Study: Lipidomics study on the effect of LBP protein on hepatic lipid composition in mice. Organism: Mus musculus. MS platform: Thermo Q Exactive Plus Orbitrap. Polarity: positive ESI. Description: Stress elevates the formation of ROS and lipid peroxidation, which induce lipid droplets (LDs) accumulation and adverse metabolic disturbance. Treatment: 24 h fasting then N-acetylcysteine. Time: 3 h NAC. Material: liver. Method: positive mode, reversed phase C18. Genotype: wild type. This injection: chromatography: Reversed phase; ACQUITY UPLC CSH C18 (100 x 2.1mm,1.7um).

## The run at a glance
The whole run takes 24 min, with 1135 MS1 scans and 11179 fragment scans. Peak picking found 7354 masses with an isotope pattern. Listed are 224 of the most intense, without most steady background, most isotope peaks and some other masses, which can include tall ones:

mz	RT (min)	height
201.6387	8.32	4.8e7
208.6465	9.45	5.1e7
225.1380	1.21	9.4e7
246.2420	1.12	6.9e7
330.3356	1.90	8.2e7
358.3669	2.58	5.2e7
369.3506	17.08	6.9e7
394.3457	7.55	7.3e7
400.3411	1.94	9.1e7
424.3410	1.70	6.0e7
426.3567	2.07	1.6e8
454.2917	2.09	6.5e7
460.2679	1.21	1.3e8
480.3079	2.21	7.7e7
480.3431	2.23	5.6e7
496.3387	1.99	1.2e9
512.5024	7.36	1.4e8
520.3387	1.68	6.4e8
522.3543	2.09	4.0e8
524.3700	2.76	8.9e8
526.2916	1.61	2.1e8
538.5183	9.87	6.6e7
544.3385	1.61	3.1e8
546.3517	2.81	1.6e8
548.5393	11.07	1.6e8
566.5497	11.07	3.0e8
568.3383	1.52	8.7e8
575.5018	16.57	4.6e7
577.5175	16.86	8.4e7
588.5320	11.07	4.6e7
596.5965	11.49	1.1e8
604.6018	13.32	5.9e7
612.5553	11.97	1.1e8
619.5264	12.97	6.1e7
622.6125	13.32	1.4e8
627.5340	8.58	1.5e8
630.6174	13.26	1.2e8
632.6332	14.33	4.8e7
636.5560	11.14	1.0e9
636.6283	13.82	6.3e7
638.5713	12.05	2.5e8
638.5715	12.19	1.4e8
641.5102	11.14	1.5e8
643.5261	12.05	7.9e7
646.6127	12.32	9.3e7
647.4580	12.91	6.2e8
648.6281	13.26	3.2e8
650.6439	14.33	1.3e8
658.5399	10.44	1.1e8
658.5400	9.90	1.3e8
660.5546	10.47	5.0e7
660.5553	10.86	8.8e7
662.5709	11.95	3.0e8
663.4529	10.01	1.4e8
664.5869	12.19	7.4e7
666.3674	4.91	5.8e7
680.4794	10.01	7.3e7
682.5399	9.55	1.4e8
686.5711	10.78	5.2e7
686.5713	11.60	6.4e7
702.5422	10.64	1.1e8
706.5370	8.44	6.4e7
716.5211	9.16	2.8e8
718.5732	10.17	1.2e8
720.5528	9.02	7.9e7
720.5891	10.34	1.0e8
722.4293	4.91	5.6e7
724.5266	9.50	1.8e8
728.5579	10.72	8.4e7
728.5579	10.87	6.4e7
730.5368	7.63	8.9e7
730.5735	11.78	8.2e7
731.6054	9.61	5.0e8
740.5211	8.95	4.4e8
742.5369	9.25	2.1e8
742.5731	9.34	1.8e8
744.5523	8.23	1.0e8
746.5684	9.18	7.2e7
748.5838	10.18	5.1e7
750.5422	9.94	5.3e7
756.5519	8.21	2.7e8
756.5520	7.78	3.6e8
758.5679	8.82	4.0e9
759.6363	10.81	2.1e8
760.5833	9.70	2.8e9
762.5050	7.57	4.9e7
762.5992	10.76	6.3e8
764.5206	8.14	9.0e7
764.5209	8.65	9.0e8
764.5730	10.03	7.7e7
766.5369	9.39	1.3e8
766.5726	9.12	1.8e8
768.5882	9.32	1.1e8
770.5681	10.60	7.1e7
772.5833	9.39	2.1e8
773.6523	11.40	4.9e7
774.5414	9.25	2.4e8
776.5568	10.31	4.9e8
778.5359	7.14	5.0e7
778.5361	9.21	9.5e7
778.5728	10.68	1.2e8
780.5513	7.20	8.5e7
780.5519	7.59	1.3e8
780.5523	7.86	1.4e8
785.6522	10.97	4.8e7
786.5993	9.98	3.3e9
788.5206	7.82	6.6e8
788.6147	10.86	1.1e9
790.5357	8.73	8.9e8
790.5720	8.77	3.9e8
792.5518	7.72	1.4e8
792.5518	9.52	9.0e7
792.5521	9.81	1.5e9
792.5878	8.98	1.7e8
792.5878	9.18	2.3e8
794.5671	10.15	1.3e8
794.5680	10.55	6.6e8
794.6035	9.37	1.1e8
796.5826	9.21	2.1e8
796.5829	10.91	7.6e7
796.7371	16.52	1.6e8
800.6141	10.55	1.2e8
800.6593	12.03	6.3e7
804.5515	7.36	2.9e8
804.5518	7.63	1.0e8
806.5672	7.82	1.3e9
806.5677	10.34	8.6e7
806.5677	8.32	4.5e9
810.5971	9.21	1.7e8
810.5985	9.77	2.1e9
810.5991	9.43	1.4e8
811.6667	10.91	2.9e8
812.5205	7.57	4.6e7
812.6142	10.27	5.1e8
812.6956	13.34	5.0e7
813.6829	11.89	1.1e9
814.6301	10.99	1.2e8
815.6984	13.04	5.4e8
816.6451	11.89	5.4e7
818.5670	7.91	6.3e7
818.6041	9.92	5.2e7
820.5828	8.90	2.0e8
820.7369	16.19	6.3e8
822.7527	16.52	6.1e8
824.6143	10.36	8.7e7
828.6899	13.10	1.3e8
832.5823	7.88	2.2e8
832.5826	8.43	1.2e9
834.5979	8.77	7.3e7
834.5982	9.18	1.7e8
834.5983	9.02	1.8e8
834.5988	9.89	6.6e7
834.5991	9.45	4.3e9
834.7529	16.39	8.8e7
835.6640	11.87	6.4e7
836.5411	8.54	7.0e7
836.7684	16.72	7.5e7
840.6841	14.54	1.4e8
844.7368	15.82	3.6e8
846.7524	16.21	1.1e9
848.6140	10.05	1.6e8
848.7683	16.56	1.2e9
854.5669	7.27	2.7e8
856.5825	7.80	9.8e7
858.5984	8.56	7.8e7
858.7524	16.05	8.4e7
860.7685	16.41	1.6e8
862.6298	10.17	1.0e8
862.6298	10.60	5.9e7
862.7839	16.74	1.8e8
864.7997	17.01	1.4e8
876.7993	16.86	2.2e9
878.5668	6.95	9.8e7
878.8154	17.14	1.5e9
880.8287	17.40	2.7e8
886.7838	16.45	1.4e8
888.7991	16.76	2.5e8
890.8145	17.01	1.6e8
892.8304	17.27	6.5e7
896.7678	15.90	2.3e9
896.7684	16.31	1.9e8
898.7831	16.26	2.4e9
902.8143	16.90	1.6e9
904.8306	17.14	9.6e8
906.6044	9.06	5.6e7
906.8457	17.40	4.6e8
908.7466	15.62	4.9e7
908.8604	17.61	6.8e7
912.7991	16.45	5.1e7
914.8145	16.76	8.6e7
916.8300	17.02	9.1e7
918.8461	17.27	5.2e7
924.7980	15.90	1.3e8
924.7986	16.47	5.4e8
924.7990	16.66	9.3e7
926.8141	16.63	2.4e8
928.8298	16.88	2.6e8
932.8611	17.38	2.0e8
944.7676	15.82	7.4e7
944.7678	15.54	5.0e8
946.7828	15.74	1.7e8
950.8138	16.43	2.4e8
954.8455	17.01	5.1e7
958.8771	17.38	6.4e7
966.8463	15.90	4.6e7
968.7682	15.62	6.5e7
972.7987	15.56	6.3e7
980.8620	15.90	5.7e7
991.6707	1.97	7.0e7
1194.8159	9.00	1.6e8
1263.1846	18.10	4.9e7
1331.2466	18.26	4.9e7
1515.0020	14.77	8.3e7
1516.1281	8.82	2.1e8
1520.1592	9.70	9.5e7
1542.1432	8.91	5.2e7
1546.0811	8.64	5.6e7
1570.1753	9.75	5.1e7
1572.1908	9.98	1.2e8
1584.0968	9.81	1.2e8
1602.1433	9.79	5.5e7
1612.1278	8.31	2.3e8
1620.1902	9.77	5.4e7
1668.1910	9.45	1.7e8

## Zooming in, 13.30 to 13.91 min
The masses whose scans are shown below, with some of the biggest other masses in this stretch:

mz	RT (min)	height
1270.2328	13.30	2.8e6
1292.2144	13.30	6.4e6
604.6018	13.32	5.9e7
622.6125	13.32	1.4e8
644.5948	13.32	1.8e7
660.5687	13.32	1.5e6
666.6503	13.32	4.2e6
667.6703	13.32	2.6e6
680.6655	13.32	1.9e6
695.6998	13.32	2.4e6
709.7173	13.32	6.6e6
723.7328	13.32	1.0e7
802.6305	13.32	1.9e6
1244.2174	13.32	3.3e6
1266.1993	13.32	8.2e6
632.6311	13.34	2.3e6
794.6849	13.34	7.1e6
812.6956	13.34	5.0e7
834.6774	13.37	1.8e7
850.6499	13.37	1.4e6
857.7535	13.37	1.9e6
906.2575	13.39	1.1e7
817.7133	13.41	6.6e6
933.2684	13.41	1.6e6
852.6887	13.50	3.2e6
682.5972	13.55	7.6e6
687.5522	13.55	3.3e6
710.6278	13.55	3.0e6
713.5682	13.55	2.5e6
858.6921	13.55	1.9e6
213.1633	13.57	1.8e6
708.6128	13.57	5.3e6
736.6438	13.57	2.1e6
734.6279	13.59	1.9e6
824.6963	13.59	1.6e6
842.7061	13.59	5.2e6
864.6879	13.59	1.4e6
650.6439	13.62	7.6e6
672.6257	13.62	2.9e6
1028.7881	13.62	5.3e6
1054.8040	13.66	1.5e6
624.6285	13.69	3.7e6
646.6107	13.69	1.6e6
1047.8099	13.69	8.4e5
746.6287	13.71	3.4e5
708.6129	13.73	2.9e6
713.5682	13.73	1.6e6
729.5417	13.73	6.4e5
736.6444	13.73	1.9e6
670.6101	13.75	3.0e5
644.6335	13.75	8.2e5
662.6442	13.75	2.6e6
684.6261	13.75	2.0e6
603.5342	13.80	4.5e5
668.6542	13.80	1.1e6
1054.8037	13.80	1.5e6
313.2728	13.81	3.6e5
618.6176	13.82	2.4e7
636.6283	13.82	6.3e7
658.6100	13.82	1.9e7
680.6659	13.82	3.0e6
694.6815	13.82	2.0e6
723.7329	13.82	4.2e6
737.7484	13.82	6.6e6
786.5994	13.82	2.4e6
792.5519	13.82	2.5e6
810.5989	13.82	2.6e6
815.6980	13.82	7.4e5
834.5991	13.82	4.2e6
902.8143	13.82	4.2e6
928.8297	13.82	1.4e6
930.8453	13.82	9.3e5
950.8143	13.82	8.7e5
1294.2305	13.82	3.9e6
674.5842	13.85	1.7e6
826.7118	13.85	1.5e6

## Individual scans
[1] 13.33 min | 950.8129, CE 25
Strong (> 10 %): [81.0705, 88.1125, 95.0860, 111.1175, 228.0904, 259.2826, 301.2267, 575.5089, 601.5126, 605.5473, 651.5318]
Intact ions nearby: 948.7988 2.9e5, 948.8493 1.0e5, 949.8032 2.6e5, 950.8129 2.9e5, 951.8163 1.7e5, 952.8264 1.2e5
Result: Ion formula probably C61H108NO6+.

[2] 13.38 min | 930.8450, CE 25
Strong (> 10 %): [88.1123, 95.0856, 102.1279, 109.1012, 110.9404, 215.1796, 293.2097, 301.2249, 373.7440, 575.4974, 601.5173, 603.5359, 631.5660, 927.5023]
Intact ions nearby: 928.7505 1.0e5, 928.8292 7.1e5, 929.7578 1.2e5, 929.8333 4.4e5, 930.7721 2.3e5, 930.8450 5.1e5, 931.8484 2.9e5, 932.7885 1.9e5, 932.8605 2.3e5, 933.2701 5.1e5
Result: The ion is C59H112NO6+. (p = 1.00). Class: Glycerolipids.
Peak assignments:
95.0856 C7H11+
109.1012 C8H13+
215.1796 C16H23+
601.5173 C39H69O4+
603.5359 C39H71O4+
631.5660 C41H75O4+

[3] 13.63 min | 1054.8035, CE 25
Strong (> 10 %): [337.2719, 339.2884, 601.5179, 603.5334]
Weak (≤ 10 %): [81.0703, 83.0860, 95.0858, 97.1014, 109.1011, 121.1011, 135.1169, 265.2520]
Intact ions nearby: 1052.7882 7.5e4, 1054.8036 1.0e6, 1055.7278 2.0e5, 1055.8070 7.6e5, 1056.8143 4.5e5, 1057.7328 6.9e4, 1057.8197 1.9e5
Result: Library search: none. No confident formula. By mass alone: 95.0858 C7H11+, 81.0703 C6H9+.

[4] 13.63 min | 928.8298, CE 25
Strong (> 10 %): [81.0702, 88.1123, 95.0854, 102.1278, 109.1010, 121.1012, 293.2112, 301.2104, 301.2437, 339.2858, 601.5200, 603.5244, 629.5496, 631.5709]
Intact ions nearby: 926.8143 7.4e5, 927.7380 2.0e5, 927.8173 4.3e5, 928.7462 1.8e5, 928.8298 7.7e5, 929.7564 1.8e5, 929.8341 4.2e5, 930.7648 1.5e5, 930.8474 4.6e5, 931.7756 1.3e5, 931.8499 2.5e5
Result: The ion is C59H110NO6+. (p = 1.00).
Peak assignments:
81.0702 C6H9+
95.0854 C7H11+
109.1010 C8H13+
121.1012 C9H13+
293.2112 C18H29O3+
601.5200 C39H69O4+
629.5496 C41H73O4+

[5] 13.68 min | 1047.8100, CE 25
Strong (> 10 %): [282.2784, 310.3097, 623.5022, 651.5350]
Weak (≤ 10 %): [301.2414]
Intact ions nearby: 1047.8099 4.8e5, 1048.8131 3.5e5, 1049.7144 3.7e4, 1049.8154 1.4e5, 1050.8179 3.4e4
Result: Ion formula probably C61H112N2O9P+. Another ion of the same compound would help confirm this. (p = 0.78).
Peak assignments:
282.2784 C18H36NO+
310.3097 C20H40NO+

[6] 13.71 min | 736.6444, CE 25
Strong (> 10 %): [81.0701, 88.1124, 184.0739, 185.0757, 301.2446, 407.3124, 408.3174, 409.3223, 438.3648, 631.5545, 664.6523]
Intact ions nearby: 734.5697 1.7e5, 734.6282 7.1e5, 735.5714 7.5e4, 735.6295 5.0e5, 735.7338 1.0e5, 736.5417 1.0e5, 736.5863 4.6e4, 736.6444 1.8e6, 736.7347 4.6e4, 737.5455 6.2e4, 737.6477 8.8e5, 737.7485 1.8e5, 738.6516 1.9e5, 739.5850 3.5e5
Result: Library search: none. No confident formula. By mass alone: 88.1124 C5H14N+, 81.0701 C6H9+.

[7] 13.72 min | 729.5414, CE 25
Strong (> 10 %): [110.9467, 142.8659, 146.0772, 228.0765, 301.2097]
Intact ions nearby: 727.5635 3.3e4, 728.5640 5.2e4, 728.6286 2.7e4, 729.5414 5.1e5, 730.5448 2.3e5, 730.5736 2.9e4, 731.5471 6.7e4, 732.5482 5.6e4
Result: The ion is C43H78KO6+. Another ion of the same compound would help confirm this.

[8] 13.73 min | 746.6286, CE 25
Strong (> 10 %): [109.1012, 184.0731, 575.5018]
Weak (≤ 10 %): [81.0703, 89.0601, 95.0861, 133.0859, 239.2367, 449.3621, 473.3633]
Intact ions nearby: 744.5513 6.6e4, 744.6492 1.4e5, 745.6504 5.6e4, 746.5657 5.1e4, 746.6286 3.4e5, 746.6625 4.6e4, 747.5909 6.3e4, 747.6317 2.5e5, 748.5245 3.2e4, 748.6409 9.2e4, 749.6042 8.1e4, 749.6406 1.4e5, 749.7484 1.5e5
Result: Lipid: TG 43:4 (C46H80O6, [M+NH4]+).
Peak assignments:
81.0703 C6H9+
95.0861 C7H11+
109.1012 C8H13+
449.3621 C28H49O4+
473.3633 C30H49O4+
575.5018 C37H67O4+ (C9H17NO2 lost)

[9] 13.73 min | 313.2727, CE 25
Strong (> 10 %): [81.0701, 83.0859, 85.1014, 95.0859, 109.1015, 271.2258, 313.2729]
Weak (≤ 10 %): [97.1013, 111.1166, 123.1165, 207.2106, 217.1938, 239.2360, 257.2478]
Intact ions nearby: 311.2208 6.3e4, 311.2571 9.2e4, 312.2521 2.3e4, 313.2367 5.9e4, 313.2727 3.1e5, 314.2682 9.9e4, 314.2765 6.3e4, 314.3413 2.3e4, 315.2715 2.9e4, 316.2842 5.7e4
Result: The ion is C19H37O3+. Possibly formed in the source. (p = 1.00).
Peak assignments:
81.0701 C6H9+
83.0859 C6H11+
85.1014 C6H13+
95.0859 C7H11+
97.1013 C7H13+
109.1015 C8H13+
111.1166 C8H15+
123.1165 C9H15+ (C10H22O3 lost)
207.2106 C15H27+ (C4H10O3 lost)
257.2478 C16H33O2+ (C3H4O lost)
313.2729 C19H37O3+ (precursor)

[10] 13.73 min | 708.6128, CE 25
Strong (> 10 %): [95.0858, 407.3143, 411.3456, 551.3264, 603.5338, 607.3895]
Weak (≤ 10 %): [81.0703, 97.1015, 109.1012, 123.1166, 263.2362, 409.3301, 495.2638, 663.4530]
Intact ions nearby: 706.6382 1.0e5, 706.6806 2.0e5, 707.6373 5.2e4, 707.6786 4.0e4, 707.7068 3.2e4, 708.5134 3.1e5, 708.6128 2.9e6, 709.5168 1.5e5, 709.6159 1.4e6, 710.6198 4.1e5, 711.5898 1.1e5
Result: Comes out with scan 7, and together they fit one molecule, C43H78O6, as [M+K]+ there and [M+NH4]+ here. The ion is then C43H82NO6+.

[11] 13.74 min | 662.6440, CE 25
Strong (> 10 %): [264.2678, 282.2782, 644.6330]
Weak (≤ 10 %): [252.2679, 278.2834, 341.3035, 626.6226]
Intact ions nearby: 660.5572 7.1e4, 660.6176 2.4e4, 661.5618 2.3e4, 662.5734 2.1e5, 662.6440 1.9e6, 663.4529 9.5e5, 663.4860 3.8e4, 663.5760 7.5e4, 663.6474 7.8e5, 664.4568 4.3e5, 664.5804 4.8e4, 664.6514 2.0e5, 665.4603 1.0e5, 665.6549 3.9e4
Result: Fragments are those of a ceramide. Mass fits Cer 18:1;O2/25:1, C43H83NO3, as [M+H]+. Double-bond positions are not determined.
Peak assignments:
252.2679 C17H34N+
626.6226 C43H80NO+ (2 H2O lost)
644.6330 C43H82NO2+ (H2O lost)

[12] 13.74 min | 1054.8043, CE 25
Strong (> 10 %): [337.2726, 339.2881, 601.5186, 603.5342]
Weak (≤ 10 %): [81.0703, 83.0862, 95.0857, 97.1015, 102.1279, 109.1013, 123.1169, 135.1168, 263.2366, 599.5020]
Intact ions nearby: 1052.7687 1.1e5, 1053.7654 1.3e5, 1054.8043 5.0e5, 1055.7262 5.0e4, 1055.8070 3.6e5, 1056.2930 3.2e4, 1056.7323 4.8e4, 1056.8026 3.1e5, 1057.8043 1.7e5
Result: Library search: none. No confident formula. By mass alone: 109.1013 C8H13+, 102.1279 C6H16N+, 97.1015 C7H13+, 95.0857 C7H11+, 83.0862 C6H11+, 81.0703 C6H9+.

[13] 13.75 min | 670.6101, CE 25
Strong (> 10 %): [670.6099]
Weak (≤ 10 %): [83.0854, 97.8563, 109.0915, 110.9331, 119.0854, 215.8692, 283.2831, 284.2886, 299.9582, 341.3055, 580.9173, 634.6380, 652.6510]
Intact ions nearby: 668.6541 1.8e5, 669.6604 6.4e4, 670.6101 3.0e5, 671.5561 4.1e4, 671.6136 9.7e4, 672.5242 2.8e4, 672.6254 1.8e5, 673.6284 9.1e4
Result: The ion is C42H81NNaO3+. Another ion of the same compound would help confirm this.

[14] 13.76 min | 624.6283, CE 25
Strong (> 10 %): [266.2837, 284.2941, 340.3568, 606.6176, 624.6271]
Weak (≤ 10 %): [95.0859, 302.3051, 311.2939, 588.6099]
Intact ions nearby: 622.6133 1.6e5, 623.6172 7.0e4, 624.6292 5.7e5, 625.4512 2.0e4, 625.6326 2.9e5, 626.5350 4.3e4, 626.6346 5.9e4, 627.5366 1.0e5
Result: C40H81NO3, seen as [M+H]+: Cer 40:0;O2. Only the total of carbons and double bonds is known.
Peak assignments:
95.0859 C7H11+
266.2837 C18H36N+
284.2941 C18H38NO+
302.3051 C18H40NO2+
340.3568 C22H46NO+
588.6099 C40H78NO+ (2 H2O lost)
606.6176 C40H80NO2+ (H2O lost)
624.6271 C40H82NO3+ (precursor)

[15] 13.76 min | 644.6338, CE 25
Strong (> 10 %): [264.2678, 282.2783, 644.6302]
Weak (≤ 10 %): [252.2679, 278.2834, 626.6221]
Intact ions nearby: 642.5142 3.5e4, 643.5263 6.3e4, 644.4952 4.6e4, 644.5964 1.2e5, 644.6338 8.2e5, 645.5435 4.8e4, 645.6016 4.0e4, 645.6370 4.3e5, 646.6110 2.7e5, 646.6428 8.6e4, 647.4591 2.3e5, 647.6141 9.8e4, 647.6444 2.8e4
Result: Elutes with scan 11, and together they fit one molecule, C43H83NO3, as [M+H]+ there and [M+H-H2O]+ here. Level 3: Cer 18:1;O2/25:1 | C43H83NO3 | [M+H-H2O]+. Double-bond positions are not determined.
Peak assignments:
252.2679 C17H34N+
626.6221 C43H80NO+ (H2O lost)
644.6302 C43H82NO2+ (precursor)

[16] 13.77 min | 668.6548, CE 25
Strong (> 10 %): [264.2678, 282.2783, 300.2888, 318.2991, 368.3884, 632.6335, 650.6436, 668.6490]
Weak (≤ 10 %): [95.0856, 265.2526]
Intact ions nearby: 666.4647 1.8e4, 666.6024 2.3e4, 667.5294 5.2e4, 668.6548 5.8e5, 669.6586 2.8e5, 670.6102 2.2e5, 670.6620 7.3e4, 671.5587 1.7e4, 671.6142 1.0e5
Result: C42H86NO4+; most likely C42H85NO4 as [M+H]+. No structure assigned. (p = 1.00).
Peak assignments:
265.2526 C18H33O+
368.3884 C24H50NO+
632.6335 C42H82NO2+ (2 H2O lost)
650.6436 C42H84NO3+ (H2O lost)
668.6490 C42H86NO4+ (precursor)

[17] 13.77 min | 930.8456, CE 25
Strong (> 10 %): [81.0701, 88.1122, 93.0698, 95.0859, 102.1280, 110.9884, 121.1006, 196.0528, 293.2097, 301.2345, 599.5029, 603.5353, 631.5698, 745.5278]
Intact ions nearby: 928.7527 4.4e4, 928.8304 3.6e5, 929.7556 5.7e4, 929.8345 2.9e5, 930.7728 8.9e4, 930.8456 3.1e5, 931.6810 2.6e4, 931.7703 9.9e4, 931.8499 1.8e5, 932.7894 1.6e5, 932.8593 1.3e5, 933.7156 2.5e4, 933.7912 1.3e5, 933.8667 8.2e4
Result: The ion is C59H112NO6+. (p = 0.97).
Peak assignments:
81.0701 C6H9+
93.0698 C7H9+
95.0859 C7H11+
121.1006 C9H13+
196.0528 C13H8O2+•
603.5353 C39H71O4+
631.5698 C41H75O4+

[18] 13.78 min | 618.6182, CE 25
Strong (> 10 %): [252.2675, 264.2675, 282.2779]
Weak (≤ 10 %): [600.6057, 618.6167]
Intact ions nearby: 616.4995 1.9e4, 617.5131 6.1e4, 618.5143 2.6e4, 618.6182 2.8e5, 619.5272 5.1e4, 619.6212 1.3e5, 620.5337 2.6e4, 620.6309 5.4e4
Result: The ion is C41H80NO2+. Another ion of the same compound would help confirm this.

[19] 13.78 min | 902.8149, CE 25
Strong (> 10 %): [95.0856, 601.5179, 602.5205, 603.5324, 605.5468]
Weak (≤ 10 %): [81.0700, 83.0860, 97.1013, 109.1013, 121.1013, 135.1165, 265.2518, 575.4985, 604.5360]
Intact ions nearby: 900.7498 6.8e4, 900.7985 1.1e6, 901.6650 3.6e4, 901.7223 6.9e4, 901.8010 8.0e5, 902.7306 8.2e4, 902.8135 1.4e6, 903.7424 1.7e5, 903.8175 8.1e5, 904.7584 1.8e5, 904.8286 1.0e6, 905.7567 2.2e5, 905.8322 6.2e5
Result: Lipid: TG 54:3 (C57H104O6, [M+NH4]+). Sum composition; the individual chains are not resolved.
Peak assignments:
81.0700 C6H9+
83.0860 C6H11+
95.0856 C7H11+
97.1013 C7H13+
109.1013 C8H13+
121.1013 C9H13+
135.1165 C10H15+
601.5179 C39H69O4+

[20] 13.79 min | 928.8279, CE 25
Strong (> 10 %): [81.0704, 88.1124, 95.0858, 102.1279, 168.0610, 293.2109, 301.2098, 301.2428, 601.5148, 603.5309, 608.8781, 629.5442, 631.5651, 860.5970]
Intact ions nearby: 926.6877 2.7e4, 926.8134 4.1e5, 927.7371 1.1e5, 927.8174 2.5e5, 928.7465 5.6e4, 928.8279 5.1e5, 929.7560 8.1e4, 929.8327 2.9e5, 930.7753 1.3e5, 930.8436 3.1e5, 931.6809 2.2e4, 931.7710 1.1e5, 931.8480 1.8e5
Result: The ion is C59H110NO6+.

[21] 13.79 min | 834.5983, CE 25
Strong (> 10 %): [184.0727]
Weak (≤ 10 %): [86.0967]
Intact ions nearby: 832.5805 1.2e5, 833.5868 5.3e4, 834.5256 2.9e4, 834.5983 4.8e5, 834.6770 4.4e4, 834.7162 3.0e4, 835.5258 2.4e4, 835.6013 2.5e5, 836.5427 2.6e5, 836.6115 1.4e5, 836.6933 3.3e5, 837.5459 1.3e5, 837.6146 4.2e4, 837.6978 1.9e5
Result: Lipid: PC 40:6 (C48H84NO8P, [M+H]+). Sum composition; the individual chains are not resolved.
Peak assignments:
86.0967 C5H12N+
184.0727 C5H15NO4P+

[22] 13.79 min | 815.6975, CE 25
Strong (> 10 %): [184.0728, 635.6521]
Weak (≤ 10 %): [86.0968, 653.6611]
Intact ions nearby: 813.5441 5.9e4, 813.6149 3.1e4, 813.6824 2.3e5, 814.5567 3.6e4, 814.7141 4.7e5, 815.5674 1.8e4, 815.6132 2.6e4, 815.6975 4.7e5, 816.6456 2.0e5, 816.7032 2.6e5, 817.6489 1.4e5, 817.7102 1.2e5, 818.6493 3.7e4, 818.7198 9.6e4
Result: Level 3: SM 42:1;O2 | C47H95N2O6P | [M+H]+.
Peak assignments:
184.0728 C5H15NO4P+
635.6521 C46H83+
653.6611 C46H85O+

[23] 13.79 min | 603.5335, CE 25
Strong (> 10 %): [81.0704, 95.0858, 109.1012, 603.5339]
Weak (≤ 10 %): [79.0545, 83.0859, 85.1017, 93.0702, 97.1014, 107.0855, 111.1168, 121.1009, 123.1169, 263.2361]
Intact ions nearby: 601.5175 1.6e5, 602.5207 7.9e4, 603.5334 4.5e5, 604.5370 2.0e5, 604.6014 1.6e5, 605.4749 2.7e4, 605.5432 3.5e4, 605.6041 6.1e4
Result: The ion is C39H71O4+. (p = 0.99). Class: Glycerolipids.
Peak assignments:
79.0545 C6H7+
81.0704 C6H9+
83.0859 C6H11+
85.1017 C6H13+
93.0702 C7H9+
95.0858 C7H11+
97.1014 C7H13+
107.0855 C8H11+
109.1012 C8H13+
111.1168 C8H15+
121.1009 C9H13+
123.1169 C9H15+
603.5339 C39H71O4+ (precursor)

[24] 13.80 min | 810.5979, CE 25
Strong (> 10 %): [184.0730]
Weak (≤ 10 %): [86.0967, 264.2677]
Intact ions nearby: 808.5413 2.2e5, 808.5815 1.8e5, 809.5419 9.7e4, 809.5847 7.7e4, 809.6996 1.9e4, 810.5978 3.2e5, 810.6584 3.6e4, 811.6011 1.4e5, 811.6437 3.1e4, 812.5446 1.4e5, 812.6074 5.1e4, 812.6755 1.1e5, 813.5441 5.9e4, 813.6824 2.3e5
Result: [M+H]+ of PC 38:4, C46H84NO8P (rule-based lipid annotation). Sum composition; the individual chains are not resolved.
Peak assignments:
86.0967 C5H12N+
184.0730 C5H15NO4P+

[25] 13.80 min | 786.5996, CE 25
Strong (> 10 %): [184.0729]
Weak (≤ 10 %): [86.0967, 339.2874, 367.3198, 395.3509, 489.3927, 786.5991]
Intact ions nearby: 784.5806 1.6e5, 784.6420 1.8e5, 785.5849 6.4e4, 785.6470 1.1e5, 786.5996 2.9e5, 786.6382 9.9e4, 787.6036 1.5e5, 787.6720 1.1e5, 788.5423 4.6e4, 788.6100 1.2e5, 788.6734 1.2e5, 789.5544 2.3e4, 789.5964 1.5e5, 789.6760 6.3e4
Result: Lipid: PC 36:2 (C44H84NO8P, [M+H]+).
Peak assignments:
184.0729 C5H15NO4P+
367.3198 C23H43O3+
786.5991 C44H85NO8P+ (precursor)

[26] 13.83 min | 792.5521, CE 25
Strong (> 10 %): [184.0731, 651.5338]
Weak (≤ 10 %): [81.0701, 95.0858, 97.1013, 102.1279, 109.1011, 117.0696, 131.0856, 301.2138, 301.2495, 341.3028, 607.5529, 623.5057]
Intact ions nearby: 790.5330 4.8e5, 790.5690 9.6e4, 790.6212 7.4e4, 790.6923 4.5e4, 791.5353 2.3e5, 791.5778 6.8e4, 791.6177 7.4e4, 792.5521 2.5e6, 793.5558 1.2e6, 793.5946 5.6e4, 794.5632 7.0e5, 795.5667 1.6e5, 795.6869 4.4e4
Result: The ion is C45H79NO8P+.

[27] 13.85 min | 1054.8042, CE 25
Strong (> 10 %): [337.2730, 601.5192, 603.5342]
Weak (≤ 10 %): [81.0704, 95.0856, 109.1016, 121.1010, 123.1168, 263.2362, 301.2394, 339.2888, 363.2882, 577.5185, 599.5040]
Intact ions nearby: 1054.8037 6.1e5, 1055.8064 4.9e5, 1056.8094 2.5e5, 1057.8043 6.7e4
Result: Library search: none. No confident formula. By mass alone: 109.1016 C8H13+, 95.0856 C7H11+, 81.0704 C6H9+.

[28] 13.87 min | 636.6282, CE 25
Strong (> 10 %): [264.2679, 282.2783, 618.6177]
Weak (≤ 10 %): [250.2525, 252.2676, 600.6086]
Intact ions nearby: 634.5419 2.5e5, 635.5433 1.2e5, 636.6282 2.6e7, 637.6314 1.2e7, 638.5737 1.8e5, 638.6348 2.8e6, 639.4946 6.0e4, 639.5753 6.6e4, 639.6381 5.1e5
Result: Lipid: Cer 18:1;O2/23:0 (C41H81NO3, [M+H]+).
Peak assignments:
250.2525 C17H32N+
264.2679 C18H34N+
600.6086 C41H78NO+ (2 H2O lost)
618.6177 C41H80NO2+ (H2O lost)

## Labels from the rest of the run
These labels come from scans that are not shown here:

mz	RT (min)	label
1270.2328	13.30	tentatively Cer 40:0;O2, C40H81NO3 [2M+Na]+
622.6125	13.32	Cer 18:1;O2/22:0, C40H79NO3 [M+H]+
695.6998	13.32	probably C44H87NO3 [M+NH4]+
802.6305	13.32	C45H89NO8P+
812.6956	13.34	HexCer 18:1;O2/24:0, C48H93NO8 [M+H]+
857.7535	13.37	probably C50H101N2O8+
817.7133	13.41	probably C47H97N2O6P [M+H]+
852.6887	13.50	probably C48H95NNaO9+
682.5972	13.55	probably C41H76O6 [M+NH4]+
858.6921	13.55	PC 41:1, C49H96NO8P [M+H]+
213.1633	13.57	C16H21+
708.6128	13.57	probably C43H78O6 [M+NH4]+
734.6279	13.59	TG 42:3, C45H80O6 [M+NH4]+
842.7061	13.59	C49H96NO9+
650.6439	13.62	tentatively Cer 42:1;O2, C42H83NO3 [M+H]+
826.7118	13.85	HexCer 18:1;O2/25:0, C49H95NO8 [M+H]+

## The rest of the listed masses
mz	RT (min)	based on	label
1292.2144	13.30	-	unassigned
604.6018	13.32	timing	probably [M+H-H2O]+ of the molecule that gives 622.6125 (Cer 18:1;O2/22:0)
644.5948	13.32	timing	probably [M+Na]+ of the molecule that gives 622.6125 (Cer 18:1;O2/22:0)
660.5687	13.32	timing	probably [M+K]+ of the molecule that gives 622.6125 (Cer 18:1;O2/22:0)
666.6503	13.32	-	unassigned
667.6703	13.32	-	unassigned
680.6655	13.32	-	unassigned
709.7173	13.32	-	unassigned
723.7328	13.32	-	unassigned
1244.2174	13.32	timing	probably [2M+H]+ of the molecule that gives 622.6125 (Cer 18:1;O2/22:0)
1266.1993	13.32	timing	probably [2M+Na]+ of the molecule that gives 622.6125 (Cer 18:1;O2/22:0)
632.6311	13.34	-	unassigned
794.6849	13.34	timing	probably [M+H-H2O]+ of the molecule that gives 812.6956 (HexCer 18:1;O2/24:0)
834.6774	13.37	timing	probably [M+Na]+ of the molecule that gives 812.6956 (HexCer 18:1;O2/24:0)
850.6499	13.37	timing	probably [M+K]+ of the molecule that gives 812.6956 (HexCer 18:1;O2/24:0)
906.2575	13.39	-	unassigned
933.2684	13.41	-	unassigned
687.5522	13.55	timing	probably [M+Na]+ of the molecule that gives 682.5972 (C41H76O6)
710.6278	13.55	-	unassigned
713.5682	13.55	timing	probably [M+Na]+ of the molecule that gives 708.6128 (C43H78O6)
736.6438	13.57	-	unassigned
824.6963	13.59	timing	probably [M+H-H2O]+ of the molecule that gives 842.7061 (C49H95NO9)
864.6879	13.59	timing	probably [M+Na]+ of the molecule that gives 842.7061 (C49H95NO9)
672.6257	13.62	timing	probably [M+Na]+ of the molecule that gives 650.6439 (tentatively Cer 42:1;O2)
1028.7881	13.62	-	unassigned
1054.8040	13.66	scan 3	unassigned
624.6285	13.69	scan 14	putatively Cer 40:0;O2, C40H81NO3 [M+H]+
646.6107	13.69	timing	probably [M+Na]+ of the molecule that gives 624.6285 (putatively Cer 40:0;O2)
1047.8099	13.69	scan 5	tentatively C61H112N2O9P+
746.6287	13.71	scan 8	TG 43:4, C46H80O6 [M+NH4]+
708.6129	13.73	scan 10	probably C43H82NO6+, which with 713.5682 and 729.5417 fits [M+NH4]+ of C43H78O6
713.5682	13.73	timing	probably [M+Na]+ of the molecule that gives 708.6129 (C43H78O6)
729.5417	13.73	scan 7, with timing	probably [M+K]+ of the molecule that gives 708.6129 (C43H78O6)
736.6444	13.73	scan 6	unassigned
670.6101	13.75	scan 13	probably C42H81NNaO3+
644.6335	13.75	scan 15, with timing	probably [M+H-H2O]+ of the molecule that gives 662.6442 (Cer 18:1;O2/25:1)
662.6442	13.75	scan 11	Cer 18:1;O2/25:1, C43H83NO3 [M+H]+
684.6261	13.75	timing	probably [M+Na]+ of the molecule that gives 662.6442 (Cer 18:1;O2/25:1)
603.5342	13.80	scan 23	C39H71O4+
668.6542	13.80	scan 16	probably C42H85NO4 [M+H]+
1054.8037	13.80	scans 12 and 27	unassigned
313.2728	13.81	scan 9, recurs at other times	C19H37O3+ (perhaps background, or a peak's tail)
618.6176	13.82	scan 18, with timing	probably [M+H-H2O]+ of the molecule that gives 636.6283 (Cer 18:1;O2/23:0)
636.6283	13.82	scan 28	Cer 18:1;O2/23:0, C41H81NO3 [M+H]+
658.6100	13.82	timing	probably [M+Na]+ of the molecule that gives 636.6283 (Cer 18:1;O2/23:0)
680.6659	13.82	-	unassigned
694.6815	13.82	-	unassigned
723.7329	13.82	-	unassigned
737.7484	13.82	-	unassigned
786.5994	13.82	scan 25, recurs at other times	PC 36:2, C44H84NO8P [M+H]+ (perhaps background, or a peak's tail)
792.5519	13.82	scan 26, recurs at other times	probably C45H79NO8P+ (perhaps background, or a peak's tail)
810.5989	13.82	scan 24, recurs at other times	PC 38:4, C46H84NO8P [M+H]+ (perhaps background, or a peak's tail)
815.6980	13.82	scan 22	SM 42:1;O2, C47H95N2O6P [M+H]+
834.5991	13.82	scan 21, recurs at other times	PC 40:6, C48H84NO8P [M+H]+ (perhaps background, or a peak's tail)
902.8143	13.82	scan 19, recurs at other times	TG 54:3, C57H104O6 [M+NH4]+ (perhaps background, or a peak's tail)
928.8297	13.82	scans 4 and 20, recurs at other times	C59H110NO6+ (perhaps background, or a peak's tail)
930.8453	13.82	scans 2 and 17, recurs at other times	C59H112NO6+ (perhaps background, or a peak's tail)
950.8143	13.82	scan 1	tentatively C61H108NO6+
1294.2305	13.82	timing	probably [2M+Na]+ of the molecule that gives 636.6283 (Cer 18:1;O2/23:0)
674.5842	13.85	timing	probably [M+K]+ of the molecule that gives 636.6283 (Cer 18:1;O2/23:0)

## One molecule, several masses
- At 13.32 min, 6 masses probably come from one molecule, Cer 18:1;O2/22:0 (C40H79NO3): 622.6125 [M+H]+, 644.5948 [M+Na]+, 660.5687 [M+K]+, 604.6018 [M+H-H2O]+, 1244.2174 [2M+H]+ and 1266.1993 [2M+Na]+.
- At 13.34 min, 4 masses probably come from one molecule, HexCer 18:1;O2/24:0 (C48H93NO8): 812.6956 [M+H]+, 834.6774 [M+Na]+, 850.6499 [M+K]+ and 794.6849 [M+H-H2O]+.
- At 13.55 min, 2 masses probably come from one molecule, C41H76O6: 682.5972 [M+NH4]+ and 687.5522 [M+Na]+.
- At 13.57 min, 2 masses probably come from one molecule, C43H78O6: 708.6128 [M+NH4]+ and 713.5682 [M+Na]+.
- At 13.59 min, 3 masses probably come from one molecule, C49H95NO9: 842.7061 [M+H]+, 864.6879 [M+Na]+ and 824.6963 [M+H-H2O]+.
- At 13.62 min, 2 masses probably come from one molecule, tentatively Cer 42:1;O2 (C42H83NO3): 650.6439 [M+H]+ and 672.6257 [M+Na]+.
- At 13.69 min, 2 masses probably come from one molecule, putatively Cer 40:0;O2 (C40H81NO3): 624.6285 [M+H]+ and 646.6107 [M+Na]+.
- At 13.73 min, 3 masses probably come from one molecule, C43H78O6: 708.6129 [M+NH4]+, 713.5682 [M+Na]+ and 729.5417 [M+K]+.
- At 13.75 min, 3 masses probably come from one molecule, Cer 18:1;O2/25:1 (C43H83NO3): 662.6442 [M+H]+, 684.6261 [M+Na]+ and 644.6335 [M+H-H2O]+.
- At 13.82 min, 5 masses probably come from one molecule, Cer 18:1;O2/23:0 (C41H81NO3): 636.6283 [M+H]+, 658.6100 [M+Na]+, 674.5842 [M+K]+, 618.6176 [M+H-H2O]+ and 1294.2305 [2M+Na]+.